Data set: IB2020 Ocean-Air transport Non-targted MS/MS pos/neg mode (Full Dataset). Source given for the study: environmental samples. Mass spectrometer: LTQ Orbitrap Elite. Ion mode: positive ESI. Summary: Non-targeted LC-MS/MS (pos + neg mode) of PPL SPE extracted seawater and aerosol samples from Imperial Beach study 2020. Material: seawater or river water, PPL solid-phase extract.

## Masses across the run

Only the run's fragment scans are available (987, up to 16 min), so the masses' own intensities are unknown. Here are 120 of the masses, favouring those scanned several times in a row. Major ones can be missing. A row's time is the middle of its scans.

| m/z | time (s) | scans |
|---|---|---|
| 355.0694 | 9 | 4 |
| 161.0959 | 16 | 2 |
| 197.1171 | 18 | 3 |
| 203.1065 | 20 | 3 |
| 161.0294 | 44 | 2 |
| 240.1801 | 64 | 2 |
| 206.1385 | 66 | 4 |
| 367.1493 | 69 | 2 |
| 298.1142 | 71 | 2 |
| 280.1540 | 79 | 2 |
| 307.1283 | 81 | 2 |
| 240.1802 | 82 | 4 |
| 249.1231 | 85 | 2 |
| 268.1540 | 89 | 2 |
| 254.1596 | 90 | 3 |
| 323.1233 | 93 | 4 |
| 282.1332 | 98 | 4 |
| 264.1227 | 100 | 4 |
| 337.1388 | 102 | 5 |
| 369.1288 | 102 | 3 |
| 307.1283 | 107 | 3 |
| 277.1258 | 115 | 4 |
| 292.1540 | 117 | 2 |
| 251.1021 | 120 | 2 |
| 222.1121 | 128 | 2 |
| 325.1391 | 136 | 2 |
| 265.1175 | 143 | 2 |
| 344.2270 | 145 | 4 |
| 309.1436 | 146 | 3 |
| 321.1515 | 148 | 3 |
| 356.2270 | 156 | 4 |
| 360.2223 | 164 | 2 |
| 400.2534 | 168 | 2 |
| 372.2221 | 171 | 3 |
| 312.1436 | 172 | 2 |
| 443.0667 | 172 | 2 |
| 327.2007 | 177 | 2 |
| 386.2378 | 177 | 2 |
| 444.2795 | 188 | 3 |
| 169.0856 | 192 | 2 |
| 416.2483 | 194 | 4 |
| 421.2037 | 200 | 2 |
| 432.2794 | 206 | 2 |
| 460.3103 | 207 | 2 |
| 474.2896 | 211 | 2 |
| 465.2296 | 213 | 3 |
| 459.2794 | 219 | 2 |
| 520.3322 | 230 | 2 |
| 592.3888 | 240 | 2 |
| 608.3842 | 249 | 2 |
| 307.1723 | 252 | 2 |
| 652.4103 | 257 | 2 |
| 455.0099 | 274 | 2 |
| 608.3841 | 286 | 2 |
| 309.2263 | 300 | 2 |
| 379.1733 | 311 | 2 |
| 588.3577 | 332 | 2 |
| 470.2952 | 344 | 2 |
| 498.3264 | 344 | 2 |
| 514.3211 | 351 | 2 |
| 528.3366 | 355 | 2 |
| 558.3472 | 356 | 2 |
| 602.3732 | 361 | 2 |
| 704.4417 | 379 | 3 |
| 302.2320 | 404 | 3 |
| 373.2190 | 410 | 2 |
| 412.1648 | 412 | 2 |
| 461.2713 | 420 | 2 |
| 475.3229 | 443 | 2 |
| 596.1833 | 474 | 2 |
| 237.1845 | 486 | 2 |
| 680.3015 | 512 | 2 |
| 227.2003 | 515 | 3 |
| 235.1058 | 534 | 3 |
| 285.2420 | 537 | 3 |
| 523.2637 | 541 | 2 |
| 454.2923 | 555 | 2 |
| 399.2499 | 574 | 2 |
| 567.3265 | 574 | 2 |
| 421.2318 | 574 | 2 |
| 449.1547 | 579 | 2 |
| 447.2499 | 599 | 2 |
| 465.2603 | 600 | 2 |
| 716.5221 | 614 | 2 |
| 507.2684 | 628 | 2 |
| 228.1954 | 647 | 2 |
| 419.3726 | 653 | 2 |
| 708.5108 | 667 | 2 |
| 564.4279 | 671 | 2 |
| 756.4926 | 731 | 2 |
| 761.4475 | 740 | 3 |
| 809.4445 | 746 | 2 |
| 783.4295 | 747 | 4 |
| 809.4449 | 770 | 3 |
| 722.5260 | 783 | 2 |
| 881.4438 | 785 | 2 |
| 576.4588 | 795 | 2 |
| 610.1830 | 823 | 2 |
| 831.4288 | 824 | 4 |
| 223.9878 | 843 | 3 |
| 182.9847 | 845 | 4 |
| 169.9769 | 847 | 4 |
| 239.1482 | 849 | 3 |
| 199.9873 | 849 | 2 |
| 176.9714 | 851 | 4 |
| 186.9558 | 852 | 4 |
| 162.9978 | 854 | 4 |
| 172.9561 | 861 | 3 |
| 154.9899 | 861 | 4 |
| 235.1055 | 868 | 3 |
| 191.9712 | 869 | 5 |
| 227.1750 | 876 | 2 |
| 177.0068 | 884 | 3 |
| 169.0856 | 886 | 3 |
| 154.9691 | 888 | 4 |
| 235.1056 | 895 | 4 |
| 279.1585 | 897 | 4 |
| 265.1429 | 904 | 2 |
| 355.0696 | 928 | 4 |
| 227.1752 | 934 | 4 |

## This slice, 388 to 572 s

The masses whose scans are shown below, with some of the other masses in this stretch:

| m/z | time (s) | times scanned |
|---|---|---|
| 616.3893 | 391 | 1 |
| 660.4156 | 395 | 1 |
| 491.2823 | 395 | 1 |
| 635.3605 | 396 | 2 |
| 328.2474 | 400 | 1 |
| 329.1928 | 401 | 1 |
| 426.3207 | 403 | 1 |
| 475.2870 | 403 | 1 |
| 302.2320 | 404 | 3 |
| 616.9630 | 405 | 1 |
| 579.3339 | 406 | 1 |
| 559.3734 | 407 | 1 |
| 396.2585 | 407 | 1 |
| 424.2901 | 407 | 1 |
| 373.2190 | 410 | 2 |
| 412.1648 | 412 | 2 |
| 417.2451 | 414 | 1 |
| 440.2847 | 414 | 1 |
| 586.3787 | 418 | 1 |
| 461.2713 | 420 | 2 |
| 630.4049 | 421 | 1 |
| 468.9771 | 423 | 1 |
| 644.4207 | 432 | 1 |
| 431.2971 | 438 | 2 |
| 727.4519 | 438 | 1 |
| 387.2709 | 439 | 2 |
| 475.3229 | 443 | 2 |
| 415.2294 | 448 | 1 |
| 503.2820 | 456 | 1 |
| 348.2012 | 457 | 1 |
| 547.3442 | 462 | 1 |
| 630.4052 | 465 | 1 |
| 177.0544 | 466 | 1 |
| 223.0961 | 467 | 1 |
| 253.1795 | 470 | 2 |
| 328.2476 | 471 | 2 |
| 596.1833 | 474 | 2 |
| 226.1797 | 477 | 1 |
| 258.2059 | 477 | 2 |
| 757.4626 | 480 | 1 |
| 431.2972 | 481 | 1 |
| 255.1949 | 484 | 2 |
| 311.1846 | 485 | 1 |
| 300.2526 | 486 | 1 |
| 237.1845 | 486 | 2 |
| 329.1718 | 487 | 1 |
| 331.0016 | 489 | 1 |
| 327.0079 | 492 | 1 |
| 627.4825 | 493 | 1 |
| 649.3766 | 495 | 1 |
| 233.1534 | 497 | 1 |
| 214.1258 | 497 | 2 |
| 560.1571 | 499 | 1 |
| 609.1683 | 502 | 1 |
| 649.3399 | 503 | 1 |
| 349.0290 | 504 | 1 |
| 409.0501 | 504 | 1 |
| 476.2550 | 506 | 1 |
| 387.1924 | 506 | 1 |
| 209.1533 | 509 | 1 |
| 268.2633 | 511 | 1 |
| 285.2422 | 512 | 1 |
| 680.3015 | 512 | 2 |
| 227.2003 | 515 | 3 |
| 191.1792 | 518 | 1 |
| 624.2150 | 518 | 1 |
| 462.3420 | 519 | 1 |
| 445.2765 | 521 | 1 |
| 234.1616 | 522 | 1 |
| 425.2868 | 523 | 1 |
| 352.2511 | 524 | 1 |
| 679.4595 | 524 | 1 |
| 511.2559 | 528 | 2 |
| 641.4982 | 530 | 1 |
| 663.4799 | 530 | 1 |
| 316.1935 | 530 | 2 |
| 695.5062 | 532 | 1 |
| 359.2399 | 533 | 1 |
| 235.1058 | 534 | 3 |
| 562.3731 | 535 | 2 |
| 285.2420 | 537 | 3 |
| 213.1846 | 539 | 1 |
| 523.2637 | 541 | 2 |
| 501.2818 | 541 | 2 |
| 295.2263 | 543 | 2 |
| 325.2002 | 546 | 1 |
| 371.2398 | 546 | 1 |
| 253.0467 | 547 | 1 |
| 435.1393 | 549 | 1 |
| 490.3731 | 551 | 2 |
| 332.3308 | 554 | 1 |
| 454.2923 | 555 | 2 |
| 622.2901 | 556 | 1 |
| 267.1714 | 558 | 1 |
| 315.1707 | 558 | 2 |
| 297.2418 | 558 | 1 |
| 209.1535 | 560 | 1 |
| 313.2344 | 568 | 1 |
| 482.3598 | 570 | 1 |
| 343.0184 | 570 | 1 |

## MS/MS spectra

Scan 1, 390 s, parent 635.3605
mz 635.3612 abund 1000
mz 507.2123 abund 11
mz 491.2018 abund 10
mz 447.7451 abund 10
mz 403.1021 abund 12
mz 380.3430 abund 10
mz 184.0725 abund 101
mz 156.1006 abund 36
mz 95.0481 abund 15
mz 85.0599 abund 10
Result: Fragments with one fitting formula: 156.1006 C8H14NO2+, 95.0481 C6H7O+. No confident formula. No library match.

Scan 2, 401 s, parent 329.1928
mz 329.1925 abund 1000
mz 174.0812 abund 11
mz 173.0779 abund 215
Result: Tentative composition C15H30NaO6+.

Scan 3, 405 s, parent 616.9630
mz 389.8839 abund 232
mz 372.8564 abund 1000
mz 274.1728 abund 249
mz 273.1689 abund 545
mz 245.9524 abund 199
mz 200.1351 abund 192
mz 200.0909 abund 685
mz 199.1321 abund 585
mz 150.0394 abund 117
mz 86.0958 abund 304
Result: Fragments with one fitting formula: 86.0958 C5H12N+. Commonly read as 86.0958 (leucine or isoleucine immonium), though other structures fit. No confident formula. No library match.

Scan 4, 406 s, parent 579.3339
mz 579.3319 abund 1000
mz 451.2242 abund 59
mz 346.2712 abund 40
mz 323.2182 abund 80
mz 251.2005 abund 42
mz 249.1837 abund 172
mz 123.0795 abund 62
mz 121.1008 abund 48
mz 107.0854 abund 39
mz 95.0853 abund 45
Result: Fragments with one fitting formula: 123.0795 C8H11O+, 121.1008 C9H13+, 107.0854 C8H11+, 95.0853 C7H11+. No confident formula. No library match.

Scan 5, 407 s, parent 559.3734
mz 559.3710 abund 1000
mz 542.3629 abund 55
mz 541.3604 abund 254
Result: Losses from the precursor: H2O to 541.3604. Tentative composition C32H51N2O6+.
Chance of each structure for C32H50N2O6 [M+H]+: CC1CC(C)CC(C)C(O)C(C#N)=CC=CCC(C2CCCC2C(=O)N2CCOCC2)OC(=O)CC(O)C(C)C1 (12%) | CC1(C)CC(C(CC(=O)O)NC(=O)CON=C2C=C3CCC4C(CCC5(C)C4CCC5(C)O)C3(C)CC2)CCO1 (4%) | something else (84%)

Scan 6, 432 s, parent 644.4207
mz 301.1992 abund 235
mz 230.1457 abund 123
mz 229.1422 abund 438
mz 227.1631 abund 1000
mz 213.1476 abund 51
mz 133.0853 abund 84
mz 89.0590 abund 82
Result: C30H62NO13+; most likely C30H58O13 as [M+NH4]+. No structure assigned. This scan alone may not settle the call.

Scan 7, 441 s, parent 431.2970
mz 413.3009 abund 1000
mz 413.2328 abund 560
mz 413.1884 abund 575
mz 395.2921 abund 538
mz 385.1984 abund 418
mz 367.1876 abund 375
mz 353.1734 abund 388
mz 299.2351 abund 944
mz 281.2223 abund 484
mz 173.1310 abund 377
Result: Fragments with one fitting formula: 173.1310 C13H17+. No confident formula. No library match.

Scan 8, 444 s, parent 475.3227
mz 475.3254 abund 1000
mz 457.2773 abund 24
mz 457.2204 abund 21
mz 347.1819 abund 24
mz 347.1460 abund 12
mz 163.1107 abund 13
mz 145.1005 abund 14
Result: Tentative composition C23H48NaO8+. This ion alone may not settle the call.

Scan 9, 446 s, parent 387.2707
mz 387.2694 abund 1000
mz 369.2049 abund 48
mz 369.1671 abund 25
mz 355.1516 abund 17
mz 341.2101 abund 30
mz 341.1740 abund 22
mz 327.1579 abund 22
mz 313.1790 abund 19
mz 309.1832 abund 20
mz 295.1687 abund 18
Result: No confident formula. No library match.

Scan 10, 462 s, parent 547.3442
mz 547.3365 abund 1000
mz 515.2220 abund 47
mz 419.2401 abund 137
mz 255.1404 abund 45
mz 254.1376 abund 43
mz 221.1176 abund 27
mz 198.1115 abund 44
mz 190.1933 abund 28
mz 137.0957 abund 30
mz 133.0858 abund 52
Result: Fragments with one fitting formula: 137.0957 C9H13O+. No confident formula. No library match.

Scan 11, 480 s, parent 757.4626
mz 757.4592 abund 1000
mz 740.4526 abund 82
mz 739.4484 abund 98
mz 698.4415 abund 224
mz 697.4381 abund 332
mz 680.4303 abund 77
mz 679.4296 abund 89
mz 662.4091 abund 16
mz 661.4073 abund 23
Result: Losses from the precursor: H2O to 739.4484, C2H4O2 to 697.4381. Tentative composition C42H65N2O10+. This scan alone may not settle the call.

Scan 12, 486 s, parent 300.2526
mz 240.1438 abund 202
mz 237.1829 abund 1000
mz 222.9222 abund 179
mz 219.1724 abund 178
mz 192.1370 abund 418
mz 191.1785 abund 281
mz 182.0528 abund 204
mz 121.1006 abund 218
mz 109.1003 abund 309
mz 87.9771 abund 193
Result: Composition C17H34NO3+; not identified further.

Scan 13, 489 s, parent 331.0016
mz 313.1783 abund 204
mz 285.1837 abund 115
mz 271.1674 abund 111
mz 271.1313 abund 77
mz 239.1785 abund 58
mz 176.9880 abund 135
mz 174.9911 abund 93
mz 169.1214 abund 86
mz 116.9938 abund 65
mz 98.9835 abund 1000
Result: No confident formula. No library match.

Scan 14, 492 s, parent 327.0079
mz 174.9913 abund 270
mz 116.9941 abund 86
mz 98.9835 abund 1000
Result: Tentative composition C9H19Cl3O4P+.

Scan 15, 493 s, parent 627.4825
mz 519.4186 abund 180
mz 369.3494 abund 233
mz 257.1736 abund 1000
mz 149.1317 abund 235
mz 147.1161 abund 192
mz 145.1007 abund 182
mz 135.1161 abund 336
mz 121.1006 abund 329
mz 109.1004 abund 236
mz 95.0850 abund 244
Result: C36H67O8+; most likely C36H66O8 as [M+H]+. No structure assigned. This scan alone may not settle the call.

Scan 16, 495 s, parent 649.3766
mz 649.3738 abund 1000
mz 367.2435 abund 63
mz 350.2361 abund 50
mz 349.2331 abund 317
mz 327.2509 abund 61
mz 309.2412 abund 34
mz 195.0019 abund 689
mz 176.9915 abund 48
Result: Tentative composition C30H58NaO13+. This ion alone may not settle the call.

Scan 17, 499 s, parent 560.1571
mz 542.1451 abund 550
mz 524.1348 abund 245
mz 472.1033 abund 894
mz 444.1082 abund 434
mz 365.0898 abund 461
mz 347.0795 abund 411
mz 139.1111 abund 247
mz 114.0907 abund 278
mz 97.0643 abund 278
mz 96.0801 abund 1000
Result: Losses from the precursor: H2O to 542.1451, 2 H2O to 524.1348. Fragments with one fitting formula: 139.1111 C9H15O+, 114.0907 C6H12NO+, 97.0643 C6H9O+, 96.0801 C6H10N+. Candidate ion formulas, none certain: C30H27ClN3O6+, score 0.09. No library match.

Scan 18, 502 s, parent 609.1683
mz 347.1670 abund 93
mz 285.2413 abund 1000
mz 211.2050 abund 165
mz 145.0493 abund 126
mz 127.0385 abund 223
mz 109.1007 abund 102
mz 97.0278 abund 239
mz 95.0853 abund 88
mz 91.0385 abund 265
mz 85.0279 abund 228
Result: Fragments with one fitting formula: 127.0385 C6H7O3+, 109.1007 C8H13+, 97.0278 C5H5O2+, 91.0385 C3H7O3+, 85.0279 C4H5O2+. No confident formula. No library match.

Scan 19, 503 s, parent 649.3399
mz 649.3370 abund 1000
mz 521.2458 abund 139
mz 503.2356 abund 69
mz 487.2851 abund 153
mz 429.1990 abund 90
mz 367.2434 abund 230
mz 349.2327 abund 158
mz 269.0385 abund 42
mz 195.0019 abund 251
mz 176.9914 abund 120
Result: Losses from the precursor: C6H10O5 to 487.2851. Tentative composition C29H54NaO14+. This scan alone may not settle the call.

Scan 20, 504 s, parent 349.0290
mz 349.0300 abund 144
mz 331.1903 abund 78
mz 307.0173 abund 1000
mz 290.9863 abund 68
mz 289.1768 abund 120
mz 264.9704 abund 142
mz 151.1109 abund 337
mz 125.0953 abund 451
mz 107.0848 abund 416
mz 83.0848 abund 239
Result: Losses from the precursor: C2H2O to 307.0173. Fragments with one fitting formula: 125.0953 C8H13O+, 107.0848 C8H11+, 83.0848 C6H11+. Candidate ion formulas, none certain: C10H15NaO10P+, score 0.50; C14H14BrN4O2+, score 0.30. The first would be C10H15O10P as [M+Na]+. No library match.

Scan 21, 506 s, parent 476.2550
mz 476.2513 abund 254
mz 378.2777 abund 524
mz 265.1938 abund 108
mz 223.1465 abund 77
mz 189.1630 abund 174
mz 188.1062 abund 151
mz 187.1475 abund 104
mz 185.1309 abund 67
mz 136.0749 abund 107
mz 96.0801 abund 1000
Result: Fragments with one fitting formula: 136.0749 C8H10NO+, 96.0801 C6H10N+. Candidate ion formulas, none certain: C26H39NO5P+, score 0.26. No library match.

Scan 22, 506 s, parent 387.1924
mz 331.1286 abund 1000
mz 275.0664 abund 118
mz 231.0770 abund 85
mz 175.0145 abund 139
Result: Losses from the precursor: C4H8 to 331.1286. Tentative composition C21H27N2O5+. This scan alone may not settle the call.

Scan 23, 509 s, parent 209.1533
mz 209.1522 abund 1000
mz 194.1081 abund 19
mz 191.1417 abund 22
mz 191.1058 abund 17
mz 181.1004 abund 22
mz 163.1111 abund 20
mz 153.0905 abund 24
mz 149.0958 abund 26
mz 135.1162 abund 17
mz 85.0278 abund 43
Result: Losses from the precursor: H2O to 191.1417, C2H6O to 163.1111, C4H8 to 153.0905. C13H21O2+; most likely C13H20O2 as [M+H]+. No structure assigned.

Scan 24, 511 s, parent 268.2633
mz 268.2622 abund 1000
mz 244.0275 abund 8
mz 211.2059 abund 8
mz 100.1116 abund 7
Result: Composition C17H34NO+; not identified further. This scan alone may not settle the call.

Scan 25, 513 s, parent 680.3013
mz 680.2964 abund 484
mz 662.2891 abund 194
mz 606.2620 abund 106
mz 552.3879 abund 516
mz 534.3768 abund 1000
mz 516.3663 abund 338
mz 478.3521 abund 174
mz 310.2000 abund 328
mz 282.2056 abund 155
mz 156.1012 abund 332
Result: Losses from the precursor: H2O to 662.2891. Fragments with one fitting formula: 156.1012 C8H14NO2+. No confident formula. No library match.

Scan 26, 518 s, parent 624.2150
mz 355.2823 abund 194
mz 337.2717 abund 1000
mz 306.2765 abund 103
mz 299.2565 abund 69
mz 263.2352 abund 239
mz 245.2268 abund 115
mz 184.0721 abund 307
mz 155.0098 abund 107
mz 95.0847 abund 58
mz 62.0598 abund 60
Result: Fragments with one fitting formula: 95.0847 C7H11+, 62.0598 C2H8NO+. No confident formula. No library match.

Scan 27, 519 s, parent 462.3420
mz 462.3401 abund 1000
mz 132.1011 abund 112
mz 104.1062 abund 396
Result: Peaks explained: 132.1011 C6H14NO2+, 104.1062 C5H14NO+. Tentatively LDGCC 14:0, CCCCCCCCCCCCCC(=O)OCC(O)COC(OCC[N+](C)(C)C)C(=O)[O-] or a related isomer (C24H47NO7, [M+H]+).

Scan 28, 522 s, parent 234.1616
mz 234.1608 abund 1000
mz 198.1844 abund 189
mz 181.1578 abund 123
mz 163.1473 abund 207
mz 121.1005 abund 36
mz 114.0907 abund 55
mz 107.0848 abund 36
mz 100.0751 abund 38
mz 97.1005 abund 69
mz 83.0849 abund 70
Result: Losses from the precursor: HCl to 198.1844. Tentative composition C12H25ClNO+.

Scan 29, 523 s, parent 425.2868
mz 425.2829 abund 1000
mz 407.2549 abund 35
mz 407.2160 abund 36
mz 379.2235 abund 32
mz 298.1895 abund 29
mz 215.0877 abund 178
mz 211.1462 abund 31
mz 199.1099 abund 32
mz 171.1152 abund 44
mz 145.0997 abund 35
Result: C22H42NaO6+; most likely C22H42O6 as [M+Na]+. No structure assigned. This scan alone may not settle the call.

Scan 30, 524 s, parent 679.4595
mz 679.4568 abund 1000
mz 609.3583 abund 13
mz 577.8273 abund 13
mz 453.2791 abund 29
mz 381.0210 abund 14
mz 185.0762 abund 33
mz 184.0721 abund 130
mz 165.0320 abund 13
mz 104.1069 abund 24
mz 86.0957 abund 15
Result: Fragments with one fitting formula: 104.1069 C5H14NO+, 86.0957 C5H12N+. Commonly read as 104.1069 (choline), though other structures fit. No confident formula. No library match.

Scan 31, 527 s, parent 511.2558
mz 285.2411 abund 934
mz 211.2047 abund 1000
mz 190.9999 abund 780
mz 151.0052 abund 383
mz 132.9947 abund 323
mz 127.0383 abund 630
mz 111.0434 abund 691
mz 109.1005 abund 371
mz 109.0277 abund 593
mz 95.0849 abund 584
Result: Fragment formulas: 285.2411 C17H33O3+, 211.2047 C14H27O+. Tentatively the lipid SQMG 14:0 (C23H44O11S, [M+H-H2O]+).

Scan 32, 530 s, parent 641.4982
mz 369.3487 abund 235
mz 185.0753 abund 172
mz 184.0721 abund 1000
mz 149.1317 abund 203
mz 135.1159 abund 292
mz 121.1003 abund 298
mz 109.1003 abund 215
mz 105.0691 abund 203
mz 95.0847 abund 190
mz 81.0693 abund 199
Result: Fragments with one fitting formula: 149.1317 C11H17+, 135.1159 C10H15+, 121.1003 C9H13+, 109.1003 C8H13+, 105.0691 C8H9+. No confident formula. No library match.

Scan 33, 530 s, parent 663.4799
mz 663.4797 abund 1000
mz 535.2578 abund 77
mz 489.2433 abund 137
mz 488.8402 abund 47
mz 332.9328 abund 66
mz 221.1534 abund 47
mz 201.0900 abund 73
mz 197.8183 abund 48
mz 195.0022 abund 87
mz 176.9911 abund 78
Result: Tentative composition C37H68NaO8+. This ion alone may not settle the call.

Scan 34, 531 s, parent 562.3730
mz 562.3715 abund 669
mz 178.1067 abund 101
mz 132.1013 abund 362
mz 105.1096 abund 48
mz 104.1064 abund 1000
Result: Tentatively LDGCC 22:6, CCC=CCC=CCC=CCC=CCC=CCC=CCCC(=O)OCC(O)COC(OCC[N+](C)(C)C)C(=O)[O-] or a related isomer (C32H51NO7, [M+H]+).

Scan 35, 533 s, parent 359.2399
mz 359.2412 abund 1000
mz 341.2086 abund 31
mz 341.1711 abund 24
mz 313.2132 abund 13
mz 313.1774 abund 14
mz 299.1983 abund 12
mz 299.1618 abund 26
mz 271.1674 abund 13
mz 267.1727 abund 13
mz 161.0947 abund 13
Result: No confident formula. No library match.

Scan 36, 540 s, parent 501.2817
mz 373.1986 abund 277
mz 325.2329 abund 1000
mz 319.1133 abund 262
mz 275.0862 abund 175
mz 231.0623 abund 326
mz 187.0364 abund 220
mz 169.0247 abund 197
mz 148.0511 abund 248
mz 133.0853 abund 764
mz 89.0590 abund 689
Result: Tentative composition C27H42NaO7+. This scan alone may not settle the call.

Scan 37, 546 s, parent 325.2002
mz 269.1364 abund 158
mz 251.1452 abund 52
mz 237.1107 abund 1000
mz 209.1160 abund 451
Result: Losses from the precursor: C4H8 to 269.1364. Tentative composition C18H29O5+. This scan alone may not settle the call.
Chance of each structure for C18H28O5 [M+H]+: CC(=O)OCC12C(OC(C)=O)CCC(C)(C)C1CCCC21CO1 (9%) | Hymeglusin, CC(=CC(=O)O)C=C(C)CC(C)CCCCC1OC(=O)C1CO (5%) | something else (86%)

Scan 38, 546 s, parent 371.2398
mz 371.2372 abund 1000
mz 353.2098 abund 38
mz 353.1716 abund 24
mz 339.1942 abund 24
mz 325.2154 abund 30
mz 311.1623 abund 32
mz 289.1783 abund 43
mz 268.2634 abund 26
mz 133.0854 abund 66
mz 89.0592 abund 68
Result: Tentative composition C18H36NaO6+.

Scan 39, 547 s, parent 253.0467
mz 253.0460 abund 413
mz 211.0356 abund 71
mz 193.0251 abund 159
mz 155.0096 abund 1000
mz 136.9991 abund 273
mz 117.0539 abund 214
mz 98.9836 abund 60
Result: Losses from the precursor: C2H4O2 to 193.0251. Candidate ion formulas, none certain: C8H14O7P+, score 0.62; C13H10NaO4+, score 0.27. The first would be C8H13O7P as [M+H]+. Under C8H14O7P+: peaks explained: 155.0096 C3H8O5P+, 136.9991 C3H6O4P+. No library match.

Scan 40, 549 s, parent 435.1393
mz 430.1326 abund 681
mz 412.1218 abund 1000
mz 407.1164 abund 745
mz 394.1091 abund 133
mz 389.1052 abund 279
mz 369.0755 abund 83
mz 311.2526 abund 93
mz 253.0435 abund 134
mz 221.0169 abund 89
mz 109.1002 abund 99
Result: Fragments with one fitting formula: 109.1002 C8H13+. No confident formula. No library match.

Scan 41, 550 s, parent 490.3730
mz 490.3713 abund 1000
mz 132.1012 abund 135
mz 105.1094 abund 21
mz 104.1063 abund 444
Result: Fragments: 132.1012 C6H14NO2+, 104.1063 C5H14NO+. [M+H]+ of C26H51NO7; probably LDGCC 16:0, CCCCCCCCCCCCCCCC(=O)OCC(O)COC(OCC[N+](C)(C)C)C(=O)[O-] or a near isomer.

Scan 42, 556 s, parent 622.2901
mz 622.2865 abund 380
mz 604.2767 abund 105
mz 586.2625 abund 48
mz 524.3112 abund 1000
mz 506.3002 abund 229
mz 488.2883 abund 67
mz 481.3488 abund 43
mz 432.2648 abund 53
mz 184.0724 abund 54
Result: Losses from the precursor: H2O to 604.2767, H3PO4 to 524.3112. No confident formula. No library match.

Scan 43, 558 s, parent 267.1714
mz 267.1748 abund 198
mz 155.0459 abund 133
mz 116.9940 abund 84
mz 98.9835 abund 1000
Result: Fragments: 155.0459 C4H12O4P+, 98.9835 H4O4P+. [M+H]+ of C12H27O4P, probably Tributyl phosphate, CCCCOP(=O)(OCCCC)OCCCC. Likely class: Organic phosphoric acids and derivatives.
Chance of each structure for C12H27O4P [M+H]+: Tributyl phosphate, CCCCOP(=O)(OCCCC)OCCCC (80%) | Triisobutyl phosphate, CC(C)COP(=O)(OCC(C)C)OCC(C)C (4%) | something else (16%)

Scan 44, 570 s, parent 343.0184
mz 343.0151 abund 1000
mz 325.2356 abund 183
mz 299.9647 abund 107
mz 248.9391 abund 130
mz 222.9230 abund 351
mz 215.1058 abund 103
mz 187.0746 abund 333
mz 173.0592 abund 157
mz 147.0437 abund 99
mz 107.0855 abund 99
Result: No confident formula. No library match.

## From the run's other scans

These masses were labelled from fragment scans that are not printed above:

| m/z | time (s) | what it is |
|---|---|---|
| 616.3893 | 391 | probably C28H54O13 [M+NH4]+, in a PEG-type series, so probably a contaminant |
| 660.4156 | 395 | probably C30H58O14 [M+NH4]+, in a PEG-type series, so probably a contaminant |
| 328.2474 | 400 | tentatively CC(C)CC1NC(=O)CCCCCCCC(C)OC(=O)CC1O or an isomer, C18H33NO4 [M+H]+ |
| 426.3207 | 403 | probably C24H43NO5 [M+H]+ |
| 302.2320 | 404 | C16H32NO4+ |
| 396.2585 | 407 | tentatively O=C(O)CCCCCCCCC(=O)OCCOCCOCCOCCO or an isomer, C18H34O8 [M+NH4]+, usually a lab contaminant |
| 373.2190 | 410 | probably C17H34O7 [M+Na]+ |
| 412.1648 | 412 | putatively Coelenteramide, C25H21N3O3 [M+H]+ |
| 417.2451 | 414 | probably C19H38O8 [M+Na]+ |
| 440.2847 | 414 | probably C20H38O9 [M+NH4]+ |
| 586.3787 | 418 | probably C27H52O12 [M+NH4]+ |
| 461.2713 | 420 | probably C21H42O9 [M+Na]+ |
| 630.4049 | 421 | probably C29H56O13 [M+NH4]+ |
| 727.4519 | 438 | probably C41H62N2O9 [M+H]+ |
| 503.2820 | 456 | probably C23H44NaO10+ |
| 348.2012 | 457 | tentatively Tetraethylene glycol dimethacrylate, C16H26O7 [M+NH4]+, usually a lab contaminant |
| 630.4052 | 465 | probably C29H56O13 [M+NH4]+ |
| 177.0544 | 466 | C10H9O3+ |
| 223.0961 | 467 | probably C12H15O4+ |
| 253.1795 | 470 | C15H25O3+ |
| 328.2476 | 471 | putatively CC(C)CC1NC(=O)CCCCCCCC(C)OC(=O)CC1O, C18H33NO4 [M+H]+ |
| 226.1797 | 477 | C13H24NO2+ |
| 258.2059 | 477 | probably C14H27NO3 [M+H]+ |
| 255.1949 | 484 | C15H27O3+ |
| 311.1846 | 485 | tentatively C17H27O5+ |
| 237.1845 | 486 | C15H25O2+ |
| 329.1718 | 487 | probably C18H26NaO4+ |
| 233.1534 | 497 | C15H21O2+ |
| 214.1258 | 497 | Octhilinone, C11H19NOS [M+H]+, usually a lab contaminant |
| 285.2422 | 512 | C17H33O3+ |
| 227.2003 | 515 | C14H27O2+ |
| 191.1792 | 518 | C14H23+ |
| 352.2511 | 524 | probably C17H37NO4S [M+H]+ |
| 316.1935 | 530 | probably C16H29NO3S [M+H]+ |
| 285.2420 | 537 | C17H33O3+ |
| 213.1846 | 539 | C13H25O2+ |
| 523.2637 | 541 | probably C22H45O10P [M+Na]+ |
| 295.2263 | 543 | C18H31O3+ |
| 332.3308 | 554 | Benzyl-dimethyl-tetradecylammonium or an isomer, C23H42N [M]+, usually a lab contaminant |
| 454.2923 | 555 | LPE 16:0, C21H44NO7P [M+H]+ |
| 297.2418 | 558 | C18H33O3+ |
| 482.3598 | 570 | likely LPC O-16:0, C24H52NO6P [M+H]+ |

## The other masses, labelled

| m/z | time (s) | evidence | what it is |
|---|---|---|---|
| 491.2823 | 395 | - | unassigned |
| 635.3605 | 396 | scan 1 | unassigned |
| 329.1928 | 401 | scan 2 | tentatively C15H30NaO6+ |
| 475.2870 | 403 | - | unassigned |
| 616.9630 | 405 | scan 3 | unassigned |
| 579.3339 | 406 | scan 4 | unassigned |
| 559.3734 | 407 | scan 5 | tentatively C32H51N2O6+ |
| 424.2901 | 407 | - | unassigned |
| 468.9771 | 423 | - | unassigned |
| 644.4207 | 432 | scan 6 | probably C30H58O13 [M+NH4]+ |
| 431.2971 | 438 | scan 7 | unassigned |
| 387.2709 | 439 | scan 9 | unassigned |
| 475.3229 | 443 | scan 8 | tentatively C23H48NaO8+ |
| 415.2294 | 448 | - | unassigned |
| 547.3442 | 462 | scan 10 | unassigned |
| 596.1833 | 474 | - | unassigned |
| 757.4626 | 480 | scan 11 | tentatively C42H65N2O10+ |
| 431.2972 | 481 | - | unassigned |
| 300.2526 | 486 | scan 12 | probably C17H34NO3+ |
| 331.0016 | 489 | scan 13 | unassigned |
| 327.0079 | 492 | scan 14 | tentatively C9H19Cl3O4P+ |
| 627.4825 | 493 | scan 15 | probably C36H66O8 [M+H]+ |
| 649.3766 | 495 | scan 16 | tentatively C30H58NaO13+ |
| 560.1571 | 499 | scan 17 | unassigned |
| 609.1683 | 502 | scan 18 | unassigned |
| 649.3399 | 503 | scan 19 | tentatively C29H54NaO14+ |
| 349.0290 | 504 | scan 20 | unassigned |
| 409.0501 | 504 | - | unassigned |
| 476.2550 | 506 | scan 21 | unassigned |
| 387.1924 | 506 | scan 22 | tentatively C21H27N2O5+ |
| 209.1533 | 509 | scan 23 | probably C13H20O2 [M+H]+ |
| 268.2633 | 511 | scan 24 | probably C17H34NO+ |
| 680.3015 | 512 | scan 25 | unassigned |
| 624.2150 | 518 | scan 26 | unassigned |
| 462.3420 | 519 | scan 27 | tentatively LDGCC 14:0 or an isomer, C24H47NO7 [M+H]+ |
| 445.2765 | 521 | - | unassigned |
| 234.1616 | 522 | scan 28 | tentatively C12H25ClNO+ |
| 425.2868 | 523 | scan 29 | probably C22H42O6 [M+Na]+ |
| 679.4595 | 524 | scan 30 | unassigned |
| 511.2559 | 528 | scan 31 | tentatively SQMG 14:0, C23H44O11S [M+H-H2O]+ |
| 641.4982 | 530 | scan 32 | unassigned |
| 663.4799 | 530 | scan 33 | tentatively C37H68NaO8+ |
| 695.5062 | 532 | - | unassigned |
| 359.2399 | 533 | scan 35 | unassigned |
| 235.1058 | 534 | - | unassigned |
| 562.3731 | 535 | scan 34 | tentatively LDGCC 22:6 or an isomer, C32H51NO7 [M+H]+ |
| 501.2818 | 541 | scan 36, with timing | tentatively C27H42NaO7+, though it may just be [M+H]+ of the molecule that gives 523.2637 (C22H45O10P) |
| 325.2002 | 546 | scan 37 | tentatively C18H29O5+ |
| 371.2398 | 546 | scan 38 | tentatively C18H36NaO6+ |
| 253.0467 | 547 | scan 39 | unassigned |
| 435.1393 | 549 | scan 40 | unassigned |
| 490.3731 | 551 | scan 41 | likely LDGCC 16:0 or an isomer, C26H51NO7 [M+H]+ |
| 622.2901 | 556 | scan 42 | unassigned |
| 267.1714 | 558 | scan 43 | likely Tributyl phosphate, C12H27O4P [M+H]+, usually a lab contaminant |
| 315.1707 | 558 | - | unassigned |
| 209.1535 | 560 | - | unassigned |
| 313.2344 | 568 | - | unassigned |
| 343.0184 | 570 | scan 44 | unassigned |